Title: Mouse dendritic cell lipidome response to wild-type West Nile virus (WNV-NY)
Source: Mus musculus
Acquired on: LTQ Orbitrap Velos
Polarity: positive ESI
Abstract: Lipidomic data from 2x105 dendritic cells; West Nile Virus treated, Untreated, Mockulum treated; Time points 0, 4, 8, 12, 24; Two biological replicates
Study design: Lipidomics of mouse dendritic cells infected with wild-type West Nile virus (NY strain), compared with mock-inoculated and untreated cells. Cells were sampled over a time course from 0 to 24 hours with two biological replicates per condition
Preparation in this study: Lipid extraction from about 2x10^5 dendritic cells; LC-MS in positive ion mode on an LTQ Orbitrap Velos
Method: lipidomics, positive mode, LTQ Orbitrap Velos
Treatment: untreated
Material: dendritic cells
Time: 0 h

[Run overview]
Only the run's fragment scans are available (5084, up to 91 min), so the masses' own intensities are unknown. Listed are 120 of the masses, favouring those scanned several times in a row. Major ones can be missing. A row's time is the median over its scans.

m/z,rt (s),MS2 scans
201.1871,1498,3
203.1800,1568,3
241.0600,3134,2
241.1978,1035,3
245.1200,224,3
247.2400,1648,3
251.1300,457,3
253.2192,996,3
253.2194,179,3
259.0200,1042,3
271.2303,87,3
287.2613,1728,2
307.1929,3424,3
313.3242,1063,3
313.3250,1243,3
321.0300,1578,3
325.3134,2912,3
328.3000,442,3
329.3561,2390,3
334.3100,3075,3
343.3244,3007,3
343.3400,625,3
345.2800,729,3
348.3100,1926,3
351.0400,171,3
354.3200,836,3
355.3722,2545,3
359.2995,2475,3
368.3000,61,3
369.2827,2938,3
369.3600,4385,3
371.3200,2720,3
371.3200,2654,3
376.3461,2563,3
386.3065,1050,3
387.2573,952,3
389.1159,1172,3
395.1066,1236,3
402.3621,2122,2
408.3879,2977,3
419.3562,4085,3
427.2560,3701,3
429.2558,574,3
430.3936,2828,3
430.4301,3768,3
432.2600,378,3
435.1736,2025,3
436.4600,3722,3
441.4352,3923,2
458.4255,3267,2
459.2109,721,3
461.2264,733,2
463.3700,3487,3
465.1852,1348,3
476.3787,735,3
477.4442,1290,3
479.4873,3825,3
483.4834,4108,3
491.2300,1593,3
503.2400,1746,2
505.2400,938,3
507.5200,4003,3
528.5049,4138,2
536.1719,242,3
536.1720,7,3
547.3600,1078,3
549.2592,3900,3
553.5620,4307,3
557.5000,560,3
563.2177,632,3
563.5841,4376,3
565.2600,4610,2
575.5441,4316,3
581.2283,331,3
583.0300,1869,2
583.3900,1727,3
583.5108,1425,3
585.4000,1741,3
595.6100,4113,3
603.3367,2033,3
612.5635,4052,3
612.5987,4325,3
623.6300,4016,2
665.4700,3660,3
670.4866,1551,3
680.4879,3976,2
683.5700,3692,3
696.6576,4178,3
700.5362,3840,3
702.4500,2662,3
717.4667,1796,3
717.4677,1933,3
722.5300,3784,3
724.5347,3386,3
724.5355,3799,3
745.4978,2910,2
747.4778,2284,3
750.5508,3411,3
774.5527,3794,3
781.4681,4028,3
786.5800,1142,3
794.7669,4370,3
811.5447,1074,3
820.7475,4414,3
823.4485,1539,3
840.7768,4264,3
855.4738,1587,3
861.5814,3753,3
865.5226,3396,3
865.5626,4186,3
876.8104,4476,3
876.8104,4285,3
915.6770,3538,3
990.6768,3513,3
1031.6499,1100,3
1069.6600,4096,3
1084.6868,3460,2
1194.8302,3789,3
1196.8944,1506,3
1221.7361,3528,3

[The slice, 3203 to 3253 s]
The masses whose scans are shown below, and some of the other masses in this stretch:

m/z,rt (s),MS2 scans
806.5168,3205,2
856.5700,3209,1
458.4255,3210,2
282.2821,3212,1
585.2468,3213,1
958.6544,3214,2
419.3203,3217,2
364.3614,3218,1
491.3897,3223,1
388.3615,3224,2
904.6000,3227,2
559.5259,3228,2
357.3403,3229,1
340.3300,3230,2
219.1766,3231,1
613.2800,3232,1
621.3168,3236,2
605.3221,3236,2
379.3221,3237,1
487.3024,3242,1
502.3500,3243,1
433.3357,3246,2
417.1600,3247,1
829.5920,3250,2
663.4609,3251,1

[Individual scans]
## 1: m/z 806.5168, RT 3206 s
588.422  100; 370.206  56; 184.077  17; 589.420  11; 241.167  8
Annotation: Likely formula C48H69N3O6 ([M+Na]+, ion C48H69N3NaO6+). Confidence 0.75. Likely class: Benzene and substituted derivatives. This scan alone may not settle the call.

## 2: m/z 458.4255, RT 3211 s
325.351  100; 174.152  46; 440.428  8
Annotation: Likely formula C27H55NO4 ([M+H]+, ion C27H56NO4+). Confidence 0.88. Likely class: Fatty Acyls. This scan alone may not settle the call.
Peak assignments: 174.152 = C9H20NO2+; 325.351 = C22H45O+

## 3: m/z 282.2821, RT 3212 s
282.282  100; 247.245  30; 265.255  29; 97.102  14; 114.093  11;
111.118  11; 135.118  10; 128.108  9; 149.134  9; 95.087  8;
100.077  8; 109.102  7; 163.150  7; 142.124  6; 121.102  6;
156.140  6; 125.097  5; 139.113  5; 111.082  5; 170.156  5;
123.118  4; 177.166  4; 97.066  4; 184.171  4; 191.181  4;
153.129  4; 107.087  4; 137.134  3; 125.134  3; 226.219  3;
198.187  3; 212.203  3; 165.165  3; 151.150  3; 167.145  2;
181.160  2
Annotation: Tentatively the lipid FA 18:1 amide (C18H35NO, [M+H]+). Confidence 0.53.
Peak assignments: 95.087 = C7H11+; 97.066 = C6H9O+; 97.102 = C7H13+; 100.077 = C5H10NO+; 107.087 = C8H11+; 109.102 = C8H13+; 111.082 = C7H11O+; 111.118 = C8H15+; 114.093 = C6H12NO+; 121.102 = C9H13+; 123.118 = C9H15+; 125.097 = C8H13O+; 125.134 = C9H17+; 128.108 = C7H14NO+; 135.118 = C10H15+; 137.134 = C10H17+; 139.113 = C9H15O+; 142.124 = C8H16NO+; 149.134 = C11H17+; 151.150 = C11H19+; 153.129 = C10H17O+; 156.140 = C9H18NO+; 165.165 = C12H21+; 167.145 = C11H19O+; 170.156 = C10H20NO+; 181.160 = C12H21O+; 184.171 = C11H22NO+ loss of C7H14; 198.187 = C12H24NO+ loss of C6H12; 212.203 = C13H26NO+ loss of C5H10; 226.219 = C14H28NO+ loss of C4H8; 247.245 = C18H31+ loss of H2O + NH3; 265.255 = C18H33O+ loss of NH3; 282.282 = C18H36NO+ (precursor)

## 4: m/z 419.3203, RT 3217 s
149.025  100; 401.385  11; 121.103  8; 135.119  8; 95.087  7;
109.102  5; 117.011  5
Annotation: Ion formula probably C26H43O4+. Confidence 0.66. Likely class: Benzene and substituted derivatives.
Chance of each structure for C26H42O4 [M+H]+: Diisononyl phthalate, CC(C)CCCCCCOC(=O)c1ccccc1C(=O)OCCCCCCC(C)C (0.10); Octyl decyl phthalate, CCCCCCCCCCOC(=O)c1ccccc1C(=O)OCCCCCCCC (0.03); 1-O-dodecyl 2-O-(4-methylpentyl) benzene-1,2-dicarboxylate, CCCCCCCCCCCCOC(=O)c1ccccc1C(=O)OCCCC(C)C (0.03); none of these (0.84)
Peak assignments: 95.087 = C7H11+; 109.102 = C8H13+; 121.103 = C9H13+; 135.119 = C10H15+; 149.025 = C8H5O3+

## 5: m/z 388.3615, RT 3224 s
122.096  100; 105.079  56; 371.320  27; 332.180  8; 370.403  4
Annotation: Likely formula C26H45NO ([M+H]+, ion C26H46NO+). Confidence 0.92. Likely class: Fatty Acyls. This scan alone may not settle the call.
Chance of each structure for C26H45NO [M+H]+: N-(2-phenylethyl)octadecanamide, CCCCCCCCCCCCCCCCCC(=O)NCCc1ccccc1 (in silico) (0.15); none of these (0.85)
Peak assignments: 122.096 = C8H12N+

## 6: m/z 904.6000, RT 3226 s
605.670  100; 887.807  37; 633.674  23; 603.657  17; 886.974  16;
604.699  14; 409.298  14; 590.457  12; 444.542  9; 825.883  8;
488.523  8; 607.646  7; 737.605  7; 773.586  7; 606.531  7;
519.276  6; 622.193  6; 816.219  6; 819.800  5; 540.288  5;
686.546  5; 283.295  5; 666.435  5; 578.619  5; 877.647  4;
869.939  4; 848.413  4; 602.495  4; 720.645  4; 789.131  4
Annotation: Ion formula probably C47H87NO13P+. Some main peaks are unassigned, so the spectrum may be mixed.

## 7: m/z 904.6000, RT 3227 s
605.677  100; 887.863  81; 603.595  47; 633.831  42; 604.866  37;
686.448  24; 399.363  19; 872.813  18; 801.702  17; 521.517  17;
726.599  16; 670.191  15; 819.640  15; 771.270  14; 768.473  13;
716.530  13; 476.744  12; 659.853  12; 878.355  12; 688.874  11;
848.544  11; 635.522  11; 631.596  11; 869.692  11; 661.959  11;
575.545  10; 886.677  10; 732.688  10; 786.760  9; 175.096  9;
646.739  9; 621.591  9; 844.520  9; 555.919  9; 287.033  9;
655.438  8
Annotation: Ion formula probably C47H87NO13P+. Some main peaks are unassigned, so the spectrum may be mixed.

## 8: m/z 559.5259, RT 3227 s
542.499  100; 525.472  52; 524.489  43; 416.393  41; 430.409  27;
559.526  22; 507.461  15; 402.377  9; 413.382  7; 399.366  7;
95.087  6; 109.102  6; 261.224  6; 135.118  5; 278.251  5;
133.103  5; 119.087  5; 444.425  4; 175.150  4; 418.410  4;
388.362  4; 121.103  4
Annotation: Ion formula probably C36H67N2O2+. Confidence 0.81.
Peak assignments: 95.087 = C7H11+; 109.102 = C8H13+; 119.087 = C9H11+; 121.103 = C9H13+; 133.103 = C10H13+; 135.118 = C10H15+; 175.150 = C13H19+; 261.224 = C18H29O+; 278.251 = C18H32NO+; 388.362 = C26H46NO+; 399.366 = C28H47O+; 402.377 = C27H48NO+; 413.382 = C29H49O+; 416.393 = C28H50NO+; 418.410 = C28H52NO+; 430.409 = C29H52NO+; 444.425 = C30H54NO+; 524.489 = C36H62NO+ loss of H2O + NH3; 542.499 = C36H64NO2+ loss of NH3; 559.526 = C36H67N2O2+ (precursor)

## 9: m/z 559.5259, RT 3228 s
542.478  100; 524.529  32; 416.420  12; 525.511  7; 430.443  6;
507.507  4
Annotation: Ion formula probably C36H67N2O2+. This scan alone may not settle the call.

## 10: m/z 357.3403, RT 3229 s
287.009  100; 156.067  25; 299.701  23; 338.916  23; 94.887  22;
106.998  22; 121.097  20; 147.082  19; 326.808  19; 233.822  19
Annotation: Ion formula probably C22H45O3+. This scan alone may not settle the call.

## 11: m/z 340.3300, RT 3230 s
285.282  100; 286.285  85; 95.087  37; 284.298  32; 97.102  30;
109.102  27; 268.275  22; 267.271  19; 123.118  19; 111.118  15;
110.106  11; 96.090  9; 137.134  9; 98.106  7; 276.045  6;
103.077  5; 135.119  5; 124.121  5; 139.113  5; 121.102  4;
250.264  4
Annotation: By mass alone: 111.118 C8H15+, 97.102 C7H13+.

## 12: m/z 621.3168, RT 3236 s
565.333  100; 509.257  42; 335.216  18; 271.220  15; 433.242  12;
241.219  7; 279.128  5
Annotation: Composition C33H51O7P2+; not identified further. This scan alone may not settle the call.

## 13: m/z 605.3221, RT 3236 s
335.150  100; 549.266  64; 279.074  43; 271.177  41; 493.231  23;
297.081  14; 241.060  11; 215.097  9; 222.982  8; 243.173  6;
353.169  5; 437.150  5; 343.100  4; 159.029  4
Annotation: Composition C33H51O6P2+; not identified further. This scan alone may not settle the call.

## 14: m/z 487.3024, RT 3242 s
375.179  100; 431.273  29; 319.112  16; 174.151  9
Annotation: Likely formula C29H43O4P ([M+H]+, ion C29H44O4P+). This scan alone may not settle the call. Confidence 0.80.
Chance of each structure for C29H43O4P [M+H]+: CC(C)(C)c1cc2c(c(C(C)(C)C)c1)OP(=O)(O)Oc1c(cc(C(C)(C)C)cc1C(C)(C)C)C2 (0.38); CC(C)(C)c1ccc2c(C(C)(C)C)c1Cc1c(C(C)(C)C)ccc(c1C(C)(C)C)OP(=O)(O)O2 (0.03); COP1(=O)Oc2c(cc(C(C)(C)C)cc2C(C)(C)C)-c2cc(C(C)(C)C)cc(C(C)(C)C)c2O1 (0.03); CC(C)(C)c1cc2c(c(C(C)(C)C)c1)Cc1c(cc(C(C)(C)C)cc1C(C)(C)C)OP(=O)(O)O2 (0.03); none of these (0.53)
Peak assignments: 319.112 = C17H20O4P+; 375.179 = C21H28O4P+; 431.273 = C26H40O3P+ loss of C3H4O

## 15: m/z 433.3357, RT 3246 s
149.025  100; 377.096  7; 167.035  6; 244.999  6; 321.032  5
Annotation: Likely formula C27H44O4 ([M+H]+, ion C27H45O4+). This scan alone may not settle the call. Confidence 0.77.
Peak assignments: 149.025 = C8H5O3+; 167.035 = C8H7O4+

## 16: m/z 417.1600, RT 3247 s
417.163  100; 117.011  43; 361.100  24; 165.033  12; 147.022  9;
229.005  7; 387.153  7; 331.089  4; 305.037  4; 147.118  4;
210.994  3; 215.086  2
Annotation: Ion formula probably C19H31O6P2+. This scan alone may not settle the call. Confidence 0.68.
Chance of each structure for C19H30O6P2 [M+H]+: CC(C)(C)c1ccc(OP2OCC3(COP(O)OC3)CO2)c(C(C)(C)C)c1 (0.35); none of these (0.65)
Peak assignments: 147.022 = C5H8O3P+; 147.118 = C11H15+; 210.994 = C5H9O5P2+; 305.037 = C11H15O6P2+; 331.089 = C14H21O5P2+ loss of C5H10O; 361.100 = C15H23O6P2+ loss of C4H8; 387.153 = C18H29O5P2+ loss of CH2O; 417.163 = C19H31O6P2+ (precursor)

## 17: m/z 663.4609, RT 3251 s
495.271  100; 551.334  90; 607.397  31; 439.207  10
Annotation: Likely Tris(2,4-di-tert-butylphenyl)phosphate, CC(C)(C)c1ccc(OP(=O)(Oc2ccc(C(C)(C)C)cc2C(C)(C)C)Oc2ccc(C(C)(C)C)cc2C(C)(C)C)c(C(C)(C)C)c1 (C42H63O4P, [M+H]+). Confidence 0.80. Likely class: Organic phosphoric acids and derivatives.
Chance of each structure for C42H63O4P [M+H]+: Tris(2,4-di-tert-butylphenyl)phosphate, CC(C)(C)c1ccc(OP(=O)(Oc2ccc(C(C)(C)C)cc2C(C)(C)C)Oc2ccc(C(C)(C)C)cc2C(C)(C)C)c(C(C)(C)C)c1 (0.80); tris(3,5-ditert-butylphenyl) phosphate, CC(C)(C)c1cc(OP(=O)(Oc2cc(C(C)(C)C)cc(C(C)(C)C)c2)Oc2cc(C(C)(C)C)cc(C(C)(C)C)c2)cc(C(C)(C)C)c1 (0.04); none of these (0.16)
Peak assignments: 439.207 = C26H32O4P+; 495.271 = C30H40O4P+; 551.334 = C34H48O4P+; 607.397 = C38H56O4P+ loss of C4H8

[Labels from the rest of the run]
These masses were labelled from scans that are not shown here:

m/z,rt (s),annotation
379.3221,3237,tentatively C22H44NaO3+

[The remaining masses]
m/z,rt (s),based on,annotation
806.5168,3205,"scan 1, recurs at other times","probably C48H69N3O6 [M+Na]+ (perhaps background, or a peak's tail)"
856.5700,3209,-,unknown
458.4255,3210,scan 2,probably C27H55NO4 [M+H]+
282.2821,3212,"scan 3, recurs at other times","tentatively FA 18:1 amide, C18H35NO [M+H]+, usually a lab contaminant (perhaps background, or a peak's tail)"
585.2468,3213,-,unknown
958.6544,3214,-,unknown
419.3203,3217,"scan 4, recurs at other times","tentatively C26H43O4+ (perhaps background, or a peak's tail)"
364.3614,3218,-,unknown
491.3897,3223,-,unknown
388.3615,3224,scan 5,probably C26H45NO [M+H]+
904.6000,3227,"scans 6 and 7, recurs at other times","tentatively C47H87NO13P+ (the spectrum may be mixed) (perhaps background, or a peak's tail)"
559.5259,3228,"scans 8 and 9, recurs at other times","tentatively C36H67N2O2+ (perhaps background, or a peak's tail)"
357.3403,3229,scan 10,tentatively C22H45O3+
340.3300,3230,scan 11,unknown
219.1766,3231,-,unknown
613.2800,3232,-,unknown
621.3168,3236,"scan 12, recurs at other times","probably C33H51O7P2+ (perhaps background, or a peak's tail)"
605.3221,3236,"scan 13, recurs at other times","probably C33H51O6P2+ (perhaps background, or a peak's tail)"
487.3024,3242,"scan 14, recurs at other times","probably C29H43O4P [M+H]+ (perhaps background, or a peak's tail)"
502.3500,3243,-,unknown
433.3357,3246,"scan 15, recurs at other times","probably C27H44O4 [M+H]+ (perhaps background, or a peak's tail)"
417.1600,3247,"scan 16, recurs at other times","tentatively C19H31O6P2+ (perhaps background, or a peak's tail)"
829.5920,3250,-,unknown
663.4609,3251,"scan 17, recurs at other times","likely Tris(2,4-di-tert-butylphenyl)phosphate, C42H63O4P [M+H]+, usually a lab contaminant (perhaps background, or a peak's tail)"